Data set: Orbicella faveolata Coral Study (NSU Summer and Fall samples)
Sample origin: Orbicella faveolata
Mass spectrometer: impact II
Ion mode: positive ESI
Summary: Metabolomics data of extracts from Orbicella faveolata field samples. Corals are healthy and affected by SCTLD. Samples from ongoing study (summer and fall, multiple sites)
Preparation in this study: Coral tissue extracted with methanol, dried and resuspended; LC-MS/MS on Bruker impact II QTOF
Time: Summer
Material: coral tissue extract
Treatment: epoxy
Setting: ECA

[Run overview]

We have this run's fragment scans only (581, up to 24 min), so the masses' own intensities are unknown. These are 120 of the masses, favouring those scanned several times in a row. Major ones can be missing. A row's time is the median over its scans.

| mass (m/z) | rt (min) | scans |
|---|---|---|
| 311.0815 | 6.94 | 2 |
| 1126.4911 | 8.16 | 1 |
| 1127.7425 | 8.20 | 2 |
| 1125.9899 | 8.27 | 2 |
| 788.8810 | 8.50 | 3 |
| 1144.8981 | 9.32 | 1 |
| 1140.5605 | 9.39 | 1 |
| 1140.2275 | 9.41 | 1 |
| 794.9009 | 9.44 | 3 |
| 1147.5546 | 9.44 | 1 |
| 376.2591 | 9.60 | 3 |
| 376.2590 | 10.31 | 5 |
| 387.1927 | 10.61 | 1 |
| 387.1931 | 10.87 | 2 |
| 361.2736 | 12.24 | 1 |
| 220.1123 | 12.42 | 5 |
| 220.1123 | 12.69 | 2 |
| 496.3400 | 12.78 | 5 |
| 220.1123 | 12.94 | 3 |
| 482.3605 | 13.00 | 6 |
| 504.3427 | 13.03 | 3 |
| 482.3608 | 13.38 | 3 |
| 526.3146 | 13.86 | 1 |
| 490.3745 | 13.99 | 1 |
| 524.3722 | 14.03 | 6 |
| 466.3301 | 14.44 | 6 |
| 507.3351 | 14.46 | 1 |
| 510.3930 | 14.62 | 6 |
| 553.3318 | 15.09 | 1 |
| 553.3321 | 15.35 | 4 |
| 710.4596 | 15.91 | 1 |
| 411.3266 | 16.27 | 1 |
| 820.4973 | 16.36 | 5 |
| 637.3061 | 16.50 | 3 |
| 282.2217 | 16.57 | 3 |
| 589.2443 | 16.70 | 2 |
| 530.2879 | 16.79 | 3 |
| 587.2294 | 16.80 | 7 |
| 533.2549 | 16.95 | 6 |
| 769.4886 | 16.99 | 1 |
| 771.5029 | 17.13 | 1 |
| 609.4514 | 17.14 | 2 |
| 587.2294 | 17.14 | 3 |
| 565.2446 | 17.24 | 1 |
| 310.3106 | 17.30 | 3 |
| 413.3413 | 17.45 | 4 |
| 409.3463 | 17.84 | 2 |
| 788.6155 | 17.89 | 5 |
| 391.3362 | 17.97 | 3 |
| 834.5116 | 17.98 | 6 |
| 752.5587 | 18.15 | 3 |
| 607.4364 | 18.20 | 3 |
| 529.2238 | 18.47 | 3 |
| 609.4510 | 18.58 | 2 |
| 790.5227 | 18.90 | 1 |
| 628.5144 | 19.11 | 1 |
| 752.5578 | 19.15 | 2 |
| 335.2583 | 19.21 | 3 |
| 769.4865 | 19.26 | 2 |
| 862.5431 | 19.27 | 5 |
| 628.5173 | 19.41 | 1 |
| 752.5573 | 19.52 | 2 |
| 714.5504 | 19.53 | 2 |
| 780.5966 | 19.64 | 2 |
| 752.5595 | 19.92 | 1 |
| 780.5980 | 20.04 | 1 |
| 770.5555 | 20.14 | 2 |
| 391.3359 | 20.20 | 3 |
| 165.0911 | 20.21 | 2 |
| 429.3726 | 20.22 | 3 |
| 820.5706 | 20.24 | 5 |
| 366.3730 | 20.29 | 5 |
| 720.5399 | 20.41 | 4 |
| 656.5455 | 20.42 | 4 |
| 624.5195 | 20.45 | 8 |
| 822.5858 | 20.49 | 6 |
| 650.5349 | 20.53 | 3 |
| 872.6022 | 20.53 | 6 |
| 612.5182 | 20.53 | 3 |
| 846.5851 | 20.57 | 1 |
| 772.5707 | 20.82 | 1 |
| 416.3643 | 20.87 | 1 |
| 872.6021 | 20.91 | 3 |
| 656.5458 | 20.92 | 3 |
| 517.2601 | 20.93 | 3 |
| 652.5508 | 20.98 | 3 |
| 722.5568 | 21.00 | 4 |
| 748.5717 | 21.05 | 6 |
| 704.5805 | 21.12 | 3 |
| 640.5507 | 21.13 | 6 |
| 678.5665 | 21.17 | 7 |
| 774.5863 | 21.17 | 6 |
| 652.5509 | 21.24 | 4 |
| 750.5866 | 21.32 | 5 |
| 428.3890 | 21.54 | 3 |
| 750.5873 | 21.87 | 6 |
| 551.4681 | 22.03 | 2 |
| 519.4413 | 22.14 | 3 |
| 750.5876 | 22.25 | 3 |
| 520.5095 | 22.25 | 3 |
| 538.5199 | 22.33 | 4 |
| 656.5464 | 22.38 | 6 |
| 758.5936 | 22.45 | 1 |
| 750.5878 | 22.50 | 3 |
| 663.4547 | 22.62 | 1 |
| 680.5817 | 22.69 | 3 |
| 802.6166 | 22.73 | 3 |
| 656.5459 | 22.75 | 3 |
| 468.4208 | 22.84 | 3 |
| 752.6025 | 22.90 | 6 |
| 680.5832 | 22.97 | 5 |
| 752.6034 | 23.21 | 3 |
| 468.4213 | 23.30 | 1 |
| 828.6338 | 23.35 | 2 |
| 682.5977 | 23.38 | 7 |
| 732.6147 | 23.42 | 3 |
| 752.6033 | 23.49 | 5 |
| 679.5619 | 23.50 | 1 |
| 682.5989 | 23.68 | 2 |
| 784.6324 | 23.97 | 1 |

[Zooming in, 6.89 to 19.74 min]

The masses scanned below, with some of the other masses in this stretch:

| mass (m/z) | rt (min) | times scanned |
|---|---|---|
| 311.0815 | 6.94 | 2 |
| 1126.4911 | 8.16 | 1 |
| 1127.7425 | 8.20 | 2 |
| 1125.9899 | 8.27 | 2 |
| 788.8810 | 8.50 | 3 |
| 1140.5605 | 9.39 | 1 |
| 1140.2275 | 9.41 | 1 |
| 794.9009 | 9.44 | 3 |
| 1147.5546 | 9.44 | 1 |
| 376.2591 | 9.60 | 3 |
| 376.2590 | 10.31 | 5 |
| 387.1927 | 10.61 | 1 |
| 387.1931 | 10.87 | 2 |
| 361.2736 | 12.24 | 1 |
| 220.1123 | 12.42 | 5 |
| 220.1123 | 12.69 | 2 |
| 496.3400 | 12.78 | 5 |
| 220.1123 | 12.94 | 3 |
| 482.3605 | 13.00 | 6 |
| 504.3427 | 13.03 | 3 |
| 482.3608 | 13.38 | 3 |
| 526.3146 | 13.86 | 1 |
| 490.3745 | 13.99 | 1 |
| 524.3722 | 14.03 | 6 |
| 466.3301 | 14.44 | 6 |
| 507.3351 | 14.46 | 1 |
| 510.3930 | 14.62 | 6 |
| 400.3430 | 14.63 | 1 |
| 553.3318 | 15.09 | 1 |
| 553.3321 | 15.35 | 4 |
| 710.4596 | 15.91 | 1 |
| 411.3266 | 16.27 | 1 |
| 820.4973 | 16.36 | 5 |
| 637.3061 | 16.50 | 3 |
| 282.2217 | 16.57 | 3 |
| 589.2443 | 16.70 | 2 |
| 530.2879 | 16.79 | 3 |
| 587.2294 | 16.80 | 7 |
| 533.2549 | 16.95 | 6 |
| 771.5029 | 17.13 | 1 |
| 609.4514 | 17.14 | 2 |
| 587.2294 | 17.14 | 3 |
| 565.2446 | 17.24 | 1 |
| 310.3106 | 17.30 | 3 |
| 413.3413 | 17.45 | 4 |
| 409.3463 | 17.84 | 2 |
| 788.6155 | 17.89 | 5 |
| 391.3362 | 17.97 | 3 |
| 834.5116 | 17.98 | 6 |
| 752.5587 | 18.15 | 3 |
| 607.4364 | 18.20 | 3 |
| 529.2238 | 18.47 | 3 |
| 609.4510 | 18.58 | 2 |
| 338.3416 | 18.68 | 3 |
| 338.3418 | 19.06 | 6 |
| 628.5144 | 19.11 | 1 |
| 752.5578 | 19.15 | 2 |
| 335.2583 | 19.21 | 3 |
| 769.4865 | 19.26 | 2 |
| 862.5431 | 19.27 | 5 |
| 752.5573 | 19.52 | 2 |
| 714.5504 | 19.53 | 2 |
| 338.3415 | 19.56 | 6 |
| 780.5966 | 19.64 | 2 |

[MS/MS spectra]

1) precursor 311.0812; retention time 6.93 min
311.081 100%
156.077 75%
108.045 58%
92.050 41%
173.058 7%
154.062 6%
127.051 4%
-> C12H14N4O4S, seen as [M+H]+. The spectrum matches Sulfadimethoxine, COc1cc(NS(=O)(=O)c2ccc(N)cc2)nc(OC)n1 (MSI level 2).

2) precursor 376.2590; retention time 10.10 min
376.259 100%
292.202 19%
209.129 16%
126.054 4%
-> Fragments: 292.202 C16H26N3O2+, 209.129 C11H17N2O2+. Likely formula C21H33N3O3 ([M+H]+, ion C21H34N3O3+).
Possible structures for C21H33N3O3 [M+H]+ (probability):
- 0.44 CC(C)(C)C(=O)Nc1cc(NC(=O)C(C)(C)C)cc(NC(=O)C(C)(C)C)c1
- 0.10 CC(C)CC(=O)N1CCC(Oc2nc(C(C)C)nc3c2CCOCC3)CC1
- 0.04 N-[3,5-bis(2-methylbutanoylamino)phenyl]-2-methylbutanamide, CCC(C)C(=O)Nc1cc(NC(=O)C(C)CC)cc(NC(=O)C(C)CC)c1
- 0.42 none of these

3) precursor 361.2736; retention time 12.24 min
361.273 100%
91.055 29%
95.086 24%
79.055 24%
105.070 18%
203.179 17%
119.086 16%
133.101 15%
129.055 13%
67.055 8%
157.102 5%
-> Assigned ions: 95.086 C7H11+, 91.055 C7H7+. Ion formula C23H37O3+; adduct and structure open.

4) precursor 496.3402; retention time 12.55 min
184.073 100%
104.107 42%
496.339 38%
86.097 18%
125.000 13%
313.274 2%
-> Assigned product ions: 184.073 C5H15NO4P+, 104.107 C5H14NO+, 86.097 C5H12N+. Fragments are those of a lysophosphatidylcholine. Mass fits LPC 16:0, C24H50NO7P, as [M+H]+.

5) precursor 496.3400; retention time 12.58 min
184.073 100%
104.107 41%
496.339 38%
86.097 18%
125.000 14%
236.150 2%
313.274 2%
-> Assigned product ions: 184.073 C5H15NO4P+, 104.107 C5H14NO+. Level 3: LPC 16:0 | C24H50NO7P | [M+H]+.

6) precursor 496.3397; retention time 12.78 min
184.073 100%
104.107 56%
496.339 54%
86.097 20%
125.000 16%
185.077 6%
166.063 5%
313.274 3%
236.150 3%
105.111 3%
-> lysophosphatidylcholine; LPC 16:0; C24H50NO7P; [M+H]+.

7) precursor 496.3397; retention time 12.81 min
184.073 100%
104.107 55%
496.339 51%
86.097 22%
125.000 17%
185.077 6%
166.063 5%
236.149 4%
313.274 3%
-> Assigned ions: 184.073 C5H15NO4P+, 104.107 C5H14NO+, 86.097 C5H12N+. Fragments are those of a lysophosphatidylcholine. Mass fits LPC 16:0, C24H50NO7P, as [M+H]+.

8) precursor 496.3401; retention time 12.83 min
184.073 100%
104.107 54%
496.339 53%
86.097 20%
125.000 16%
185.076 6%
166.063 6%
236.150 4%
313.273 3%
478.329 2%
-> Fragments: 184.073 C5H15NO4P+, 104.107 C5H14NO+. Level 3: LPC 16:0 | C24H50NO7P | [M+H]+. The spectrum gives chain length, not branching or attachment site.

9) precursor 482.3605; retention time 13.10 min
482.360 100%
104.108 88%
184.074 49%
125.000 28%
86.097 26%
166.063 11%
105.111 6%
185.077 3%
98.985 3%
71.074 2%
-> Diagnostic: 184.074 phosphocholine head group, 104.108 choline. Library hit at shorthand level: LPC O-16:0 | C24H52NO6P | [M+H]+. The spectrum gives chain length, not branching or attachment site.

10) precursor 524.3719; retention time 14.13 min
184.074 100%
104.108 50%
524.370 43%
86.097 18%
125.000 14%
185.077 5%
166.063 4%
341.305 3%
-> Lipid: LPC 18:0 (C26H54NO7P, [M+H]+).

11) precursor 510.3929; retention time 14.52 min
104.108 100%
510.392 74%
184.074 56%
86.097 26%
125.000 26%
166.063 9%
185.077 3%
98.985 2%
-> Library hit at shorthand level: LPC O-18:0 | C26H56NO6P | [M+H]+. The spectrum gives chain length, not branching or attachment site.

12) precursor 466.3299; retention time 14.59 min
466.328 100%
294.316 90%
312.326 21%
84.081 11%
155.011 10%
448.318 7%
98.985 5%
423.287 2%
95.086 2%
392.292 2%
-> Likely formula C23H48NO6P ([M+H]+, ion C23H49NO6P+).

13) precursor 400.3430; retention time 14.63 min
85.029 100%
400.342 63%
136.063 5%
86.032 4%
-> Ion formula C23H46NO4+; adduct and structure open. Class: Fatty Acyls.

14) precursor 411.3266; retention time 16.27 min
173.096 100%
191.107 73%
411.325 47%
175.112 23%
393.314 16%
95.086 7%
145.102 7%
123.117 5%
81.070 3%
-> Ion formula C28H43O2+; adduct and structure open.

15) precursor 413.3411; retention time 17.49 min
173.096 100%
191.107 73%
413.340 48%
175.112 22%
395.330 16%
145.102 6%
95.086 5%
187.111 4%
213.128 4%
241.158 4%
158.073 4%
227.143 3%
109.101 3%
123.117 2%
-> Likely formula C28H44O2 ([M+H]+, ion C28H45O2+).
Possible structures for C28H44O2 [M+H]+ (probability):
- 0.20 CC(C)C(C)CCC(C)C1CCC2C3=C(CCC21C)C1(C)CCC(O)CC1=CC3=O (in silico)
- 0.80 none of these

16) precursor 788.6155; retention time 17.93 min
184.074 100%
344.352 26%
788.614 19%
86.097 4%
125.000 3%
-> Likely formula C44H86NO8P ([M+H]+, ion C44H87NO8P+).

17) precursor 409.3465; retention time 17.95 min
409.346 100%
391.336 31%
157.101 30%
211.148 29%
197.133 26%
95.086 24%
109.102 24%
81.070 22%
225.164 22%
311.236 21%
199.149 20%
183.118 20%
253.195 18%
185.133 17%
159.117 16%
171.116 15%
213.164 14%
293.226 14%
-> Tentative composition C29H45O+.

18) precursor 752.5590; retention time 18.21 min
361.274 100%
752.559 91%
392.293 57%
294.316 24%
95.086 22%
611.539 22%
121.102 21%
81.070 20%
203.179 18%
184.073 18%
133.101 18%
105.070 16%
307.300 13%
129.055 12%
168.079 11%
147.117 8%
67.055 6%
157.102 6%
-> Ion formula C43H79NO7P+; adduct and structure open.

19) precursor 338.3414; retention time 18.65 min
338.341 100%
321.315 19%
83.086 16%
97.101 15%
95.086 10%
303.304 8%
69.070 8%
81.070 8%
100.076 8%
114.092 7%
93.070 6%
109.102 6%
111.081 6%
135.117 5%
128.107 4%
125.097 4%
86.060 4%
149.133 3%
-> Level 3: C22H43NO | [M+H]+ | FA 22:1 amide or isomer.

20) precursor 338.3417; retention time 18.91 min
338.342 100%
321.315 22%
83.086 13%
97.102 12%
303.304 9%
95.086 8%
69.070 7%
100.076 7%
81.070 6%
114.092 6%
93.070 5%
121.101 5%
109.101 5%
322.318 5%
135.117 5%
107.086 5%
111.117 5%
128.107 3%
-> Losses: H3N (ammonia) to 321.315. C22H43NO, seen as [M+H]+: FA 22:1 amide.

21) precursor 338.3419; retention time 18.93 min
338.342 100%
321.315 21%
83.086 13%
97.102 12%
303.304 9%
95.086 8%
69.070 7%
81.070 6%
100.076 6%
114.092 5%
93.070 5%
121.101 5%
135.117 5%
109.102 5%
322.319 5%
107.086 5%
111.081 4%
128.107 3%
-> Fragment formulas: 321.315 C22H41O+, 303.304 C22H39+, 97.102 C7H13+, 95.086 C7H11+, 83.086 C6H11+, 69.070 C5H9+. Likely formula C22H43NO ([M+H]+, ion C22H44NO+). Class: Fatty Acyls.

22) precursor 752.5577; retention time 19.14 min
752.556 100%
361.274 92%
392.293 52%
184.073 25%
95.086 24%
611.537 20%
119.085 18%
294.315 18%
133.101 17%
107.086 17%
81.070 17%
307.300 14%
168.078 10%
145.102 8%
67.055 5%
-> Fragment formulas: 392.293 C20H43NO4P+, 361.274 C23H37O3+, 133.101 C10H13+, 119.085 C9H11+, 107.086 C8H11+, 95.086 C7H11+. Level 4: C43H79NO7P+.

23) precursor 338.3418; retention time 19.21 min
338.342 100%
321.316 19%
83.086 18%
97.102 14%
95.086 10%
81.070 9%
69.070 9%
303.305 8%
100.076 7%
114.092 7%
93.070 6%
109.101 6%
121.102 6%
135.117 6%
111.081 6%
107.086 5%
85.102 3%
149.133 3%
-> C22H43NO, [M+H]+: FA 22:1 amide or an isomer (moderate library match).

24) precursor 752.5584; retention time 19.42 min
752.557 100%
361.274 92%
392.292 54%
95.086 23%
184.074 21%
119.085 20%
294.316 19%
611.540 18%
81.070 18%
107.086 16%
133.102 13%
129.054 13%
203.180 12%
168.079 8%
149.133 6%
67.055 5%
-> Assigned product ions: 611.540 C41H71O3+, 361.274 C23H37O3+, 294.316 C20H40N+, 184.074 C5H15NO4P+, 119.085 C9H11+, 95.086 C7H11+. The ion is best explained as C43H79NO7P+.

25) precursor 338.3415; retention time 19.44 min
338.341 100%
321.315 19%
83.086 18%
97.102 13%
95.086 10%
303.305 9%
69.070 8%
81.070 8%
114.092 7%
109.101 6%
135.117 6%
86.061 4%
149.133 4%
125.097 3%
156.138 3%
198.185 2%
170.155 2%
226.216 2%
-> [M+H]+ of C22H43NO. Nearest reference: FA 22:1 amide; the fit is partial.

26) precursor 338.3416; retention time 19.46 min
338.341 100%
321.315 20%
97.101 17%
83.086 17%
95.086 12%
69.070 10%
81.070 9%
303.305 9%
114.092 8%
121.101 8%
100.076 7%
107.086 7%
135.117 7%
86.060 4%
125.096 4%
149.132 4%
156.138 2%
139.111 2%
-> C22H43NO, [M+H]+: FA 22:1 amide or an isomer (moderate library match). Double-bond position and branching are not determined.

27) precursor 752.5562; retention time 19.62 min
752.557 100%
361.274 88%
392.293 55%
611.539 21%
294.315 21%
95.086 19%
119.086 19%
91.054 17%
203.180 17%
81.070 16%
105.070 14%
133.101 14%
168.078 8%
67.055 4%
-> Tentative: PE O-38:5 (C43H78NO7P, [M+H]+).

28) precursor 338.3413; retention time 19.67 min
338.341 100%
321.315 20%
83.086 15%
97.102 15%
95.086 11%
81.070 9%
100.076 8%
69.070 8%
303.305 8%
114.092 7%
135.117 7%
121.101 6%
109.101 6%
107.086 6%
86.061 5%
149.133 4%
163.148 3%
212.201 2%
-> C22H43NO, [M+H]+: FA 22:1 amide or an isomer (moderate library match).

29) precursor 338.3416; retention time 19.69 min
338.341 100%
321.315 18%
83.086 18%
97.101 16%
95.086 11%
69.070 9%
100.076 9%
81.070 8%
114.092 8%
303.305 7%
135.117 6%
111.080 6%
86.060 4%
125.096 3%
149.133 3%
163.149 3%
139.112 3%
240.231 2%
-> Neutral losses: H3N (ammonia) to 321.315. C22H43NO, [M+H]+: FA 22:1 amide or an isomer (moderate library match).

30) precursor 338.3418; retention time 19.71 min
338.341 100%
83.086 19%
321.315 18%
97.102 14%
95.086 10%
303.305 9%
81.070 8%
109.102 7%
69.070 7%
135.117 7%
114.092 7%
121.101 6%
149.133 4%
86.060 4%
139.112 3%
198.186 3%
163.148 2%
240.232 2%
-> [M+H]+ of C22H43NO. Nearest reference: FA 22:1 amide; the fit is partial.

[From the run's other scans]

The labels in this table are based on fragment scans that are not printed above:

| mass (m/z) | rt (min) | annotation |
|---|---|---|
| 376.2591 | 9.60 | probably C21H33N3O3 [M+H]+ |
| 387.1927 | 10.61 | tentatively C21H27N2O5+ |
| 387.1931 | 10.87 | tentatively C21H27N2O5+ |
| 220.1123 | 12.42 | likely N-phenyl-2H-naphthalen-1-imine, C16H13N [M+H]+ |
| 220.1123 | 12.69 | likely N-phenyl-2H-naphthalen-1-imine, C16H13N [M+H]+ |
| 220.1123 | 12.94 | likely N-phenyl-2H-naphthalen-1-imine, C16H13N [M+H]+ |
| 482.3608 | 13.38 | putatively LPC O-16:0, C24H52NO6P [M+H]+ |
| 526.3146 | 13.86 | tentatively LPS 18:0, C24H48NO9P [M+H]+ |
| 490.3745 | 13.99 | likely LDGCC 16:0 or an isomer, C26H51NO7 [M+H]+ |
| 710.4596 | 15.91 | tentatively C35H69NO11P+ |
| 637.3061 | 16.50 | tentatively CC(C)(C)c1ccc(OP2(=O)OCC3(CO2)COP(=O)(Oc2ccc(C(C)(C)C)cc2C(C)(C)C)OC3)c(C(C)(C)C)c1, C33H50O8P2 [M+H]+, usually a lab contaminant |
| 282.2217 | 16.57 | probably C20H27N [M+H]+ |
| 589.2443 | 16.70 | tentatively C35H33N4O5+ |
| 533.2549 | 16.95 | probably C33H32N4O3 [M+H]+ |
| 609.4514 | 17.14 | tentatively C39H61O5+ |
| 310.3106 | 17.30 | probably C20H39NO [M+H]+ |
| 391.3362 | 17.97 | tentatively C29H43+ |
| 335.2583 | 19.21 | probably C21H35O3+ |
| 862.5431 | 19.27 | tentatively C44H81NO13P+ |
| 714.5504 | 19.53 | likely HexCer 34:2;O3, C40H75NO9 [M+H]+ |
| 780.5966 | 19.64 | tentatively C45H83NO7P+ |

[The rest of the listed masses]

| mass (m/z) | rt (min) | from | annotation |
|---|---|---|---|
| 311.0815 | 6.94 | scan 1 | putatively Sulfadimethoxine, C12H14N4O4S [M+H]+, often an added standard |
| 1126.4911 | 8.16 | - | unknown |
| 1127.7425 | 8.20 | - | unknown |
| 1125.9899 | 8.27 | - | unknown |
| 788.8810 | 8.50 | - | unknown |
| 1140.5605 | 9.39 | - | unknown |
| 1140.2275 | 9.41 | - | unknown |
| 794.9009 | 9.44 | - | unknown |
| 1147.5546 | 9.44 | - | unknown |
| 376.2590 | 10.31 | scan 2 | probably C21H33N3O3 [M+H]+ |
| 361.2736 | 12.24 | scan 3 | C23H37O3+ |
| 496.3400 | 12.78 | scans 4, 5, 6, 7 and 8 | LPC 16:0, C24H50NO7P [M+H]+ |
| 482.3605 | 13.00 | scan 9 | putatively LPC O-16:0, C24H52NO6P [M+H]+ |
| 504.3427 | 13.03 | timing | probably [M+Na]+ of the molecule that gives 482.3605 (putatively LPC O-16:0) |
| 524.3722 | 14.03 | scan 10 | LPC 18:0, C26H54NO7P [M+H]+ |
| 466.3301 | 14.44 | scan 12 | probably C23H48NO6P [M+H]+ |
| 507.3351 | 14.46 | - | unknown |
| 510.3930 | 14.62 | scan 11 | putatively LPC O-18:0, C26H56NO6P [M+H]+ |
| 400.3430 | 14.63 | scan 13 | C23H46NO4+ |
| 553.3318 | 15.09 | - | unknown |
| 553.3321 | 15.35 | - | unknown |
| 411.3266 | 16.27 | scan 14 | C28H43O2+ |
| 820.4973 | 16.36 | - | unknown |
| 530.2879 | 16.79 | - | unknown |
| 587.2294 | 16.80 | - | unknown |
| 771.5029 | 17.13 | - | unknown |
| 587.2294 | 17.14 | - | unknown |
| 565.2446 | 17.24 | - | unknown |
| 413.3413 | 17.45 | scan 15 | probably C28H44O2 [M+H]+ |
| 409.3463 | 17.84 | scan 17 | tentatively C29H45O+ |
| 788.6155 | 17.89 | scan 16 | probably C44H86NO8P [M+H]+ |
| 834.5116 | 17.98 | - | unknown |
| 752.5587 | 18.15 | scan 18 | C43H79NO7P+ |
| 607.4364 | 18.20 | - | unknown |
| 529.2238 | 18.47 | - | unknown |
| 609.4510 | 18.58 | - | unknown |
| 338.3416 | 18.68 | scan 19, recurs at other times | tentatively FA 22:1 amide or an isomer, C22H43NO [M+H]+, usually a lab contaminant (perhaps background, or a peak's tail) |
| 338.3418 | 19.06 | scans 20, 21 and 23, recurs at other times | putatively FA 22:1 amide, C22H43NO [M+H]+, usually a lab contaminant (perhaps background, or a peak's tail) |
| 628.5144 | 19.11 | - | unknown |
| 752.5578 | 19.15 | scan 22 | C43H79NO7P+ |
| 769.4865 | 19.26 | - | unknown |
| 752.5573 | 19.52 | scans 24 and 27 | tentatively PE O-38:5 or an isomer, C43H78NO7P [M+H]+ |
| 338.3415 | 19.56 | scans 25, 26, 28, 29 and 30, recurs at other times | tentatively FA 22:1 amide or an isomer, C22H43NO [M+H]+, usually a lab contaminant (perhaps background, or a peak's tail) |

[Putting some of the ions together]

- At 13.00 min, 2 masses probably come from one molecule, putatively LPC O-16:0 (C24H52NO6P): 482.3605 [M+H]+ and 504.3427 [M+Na]+.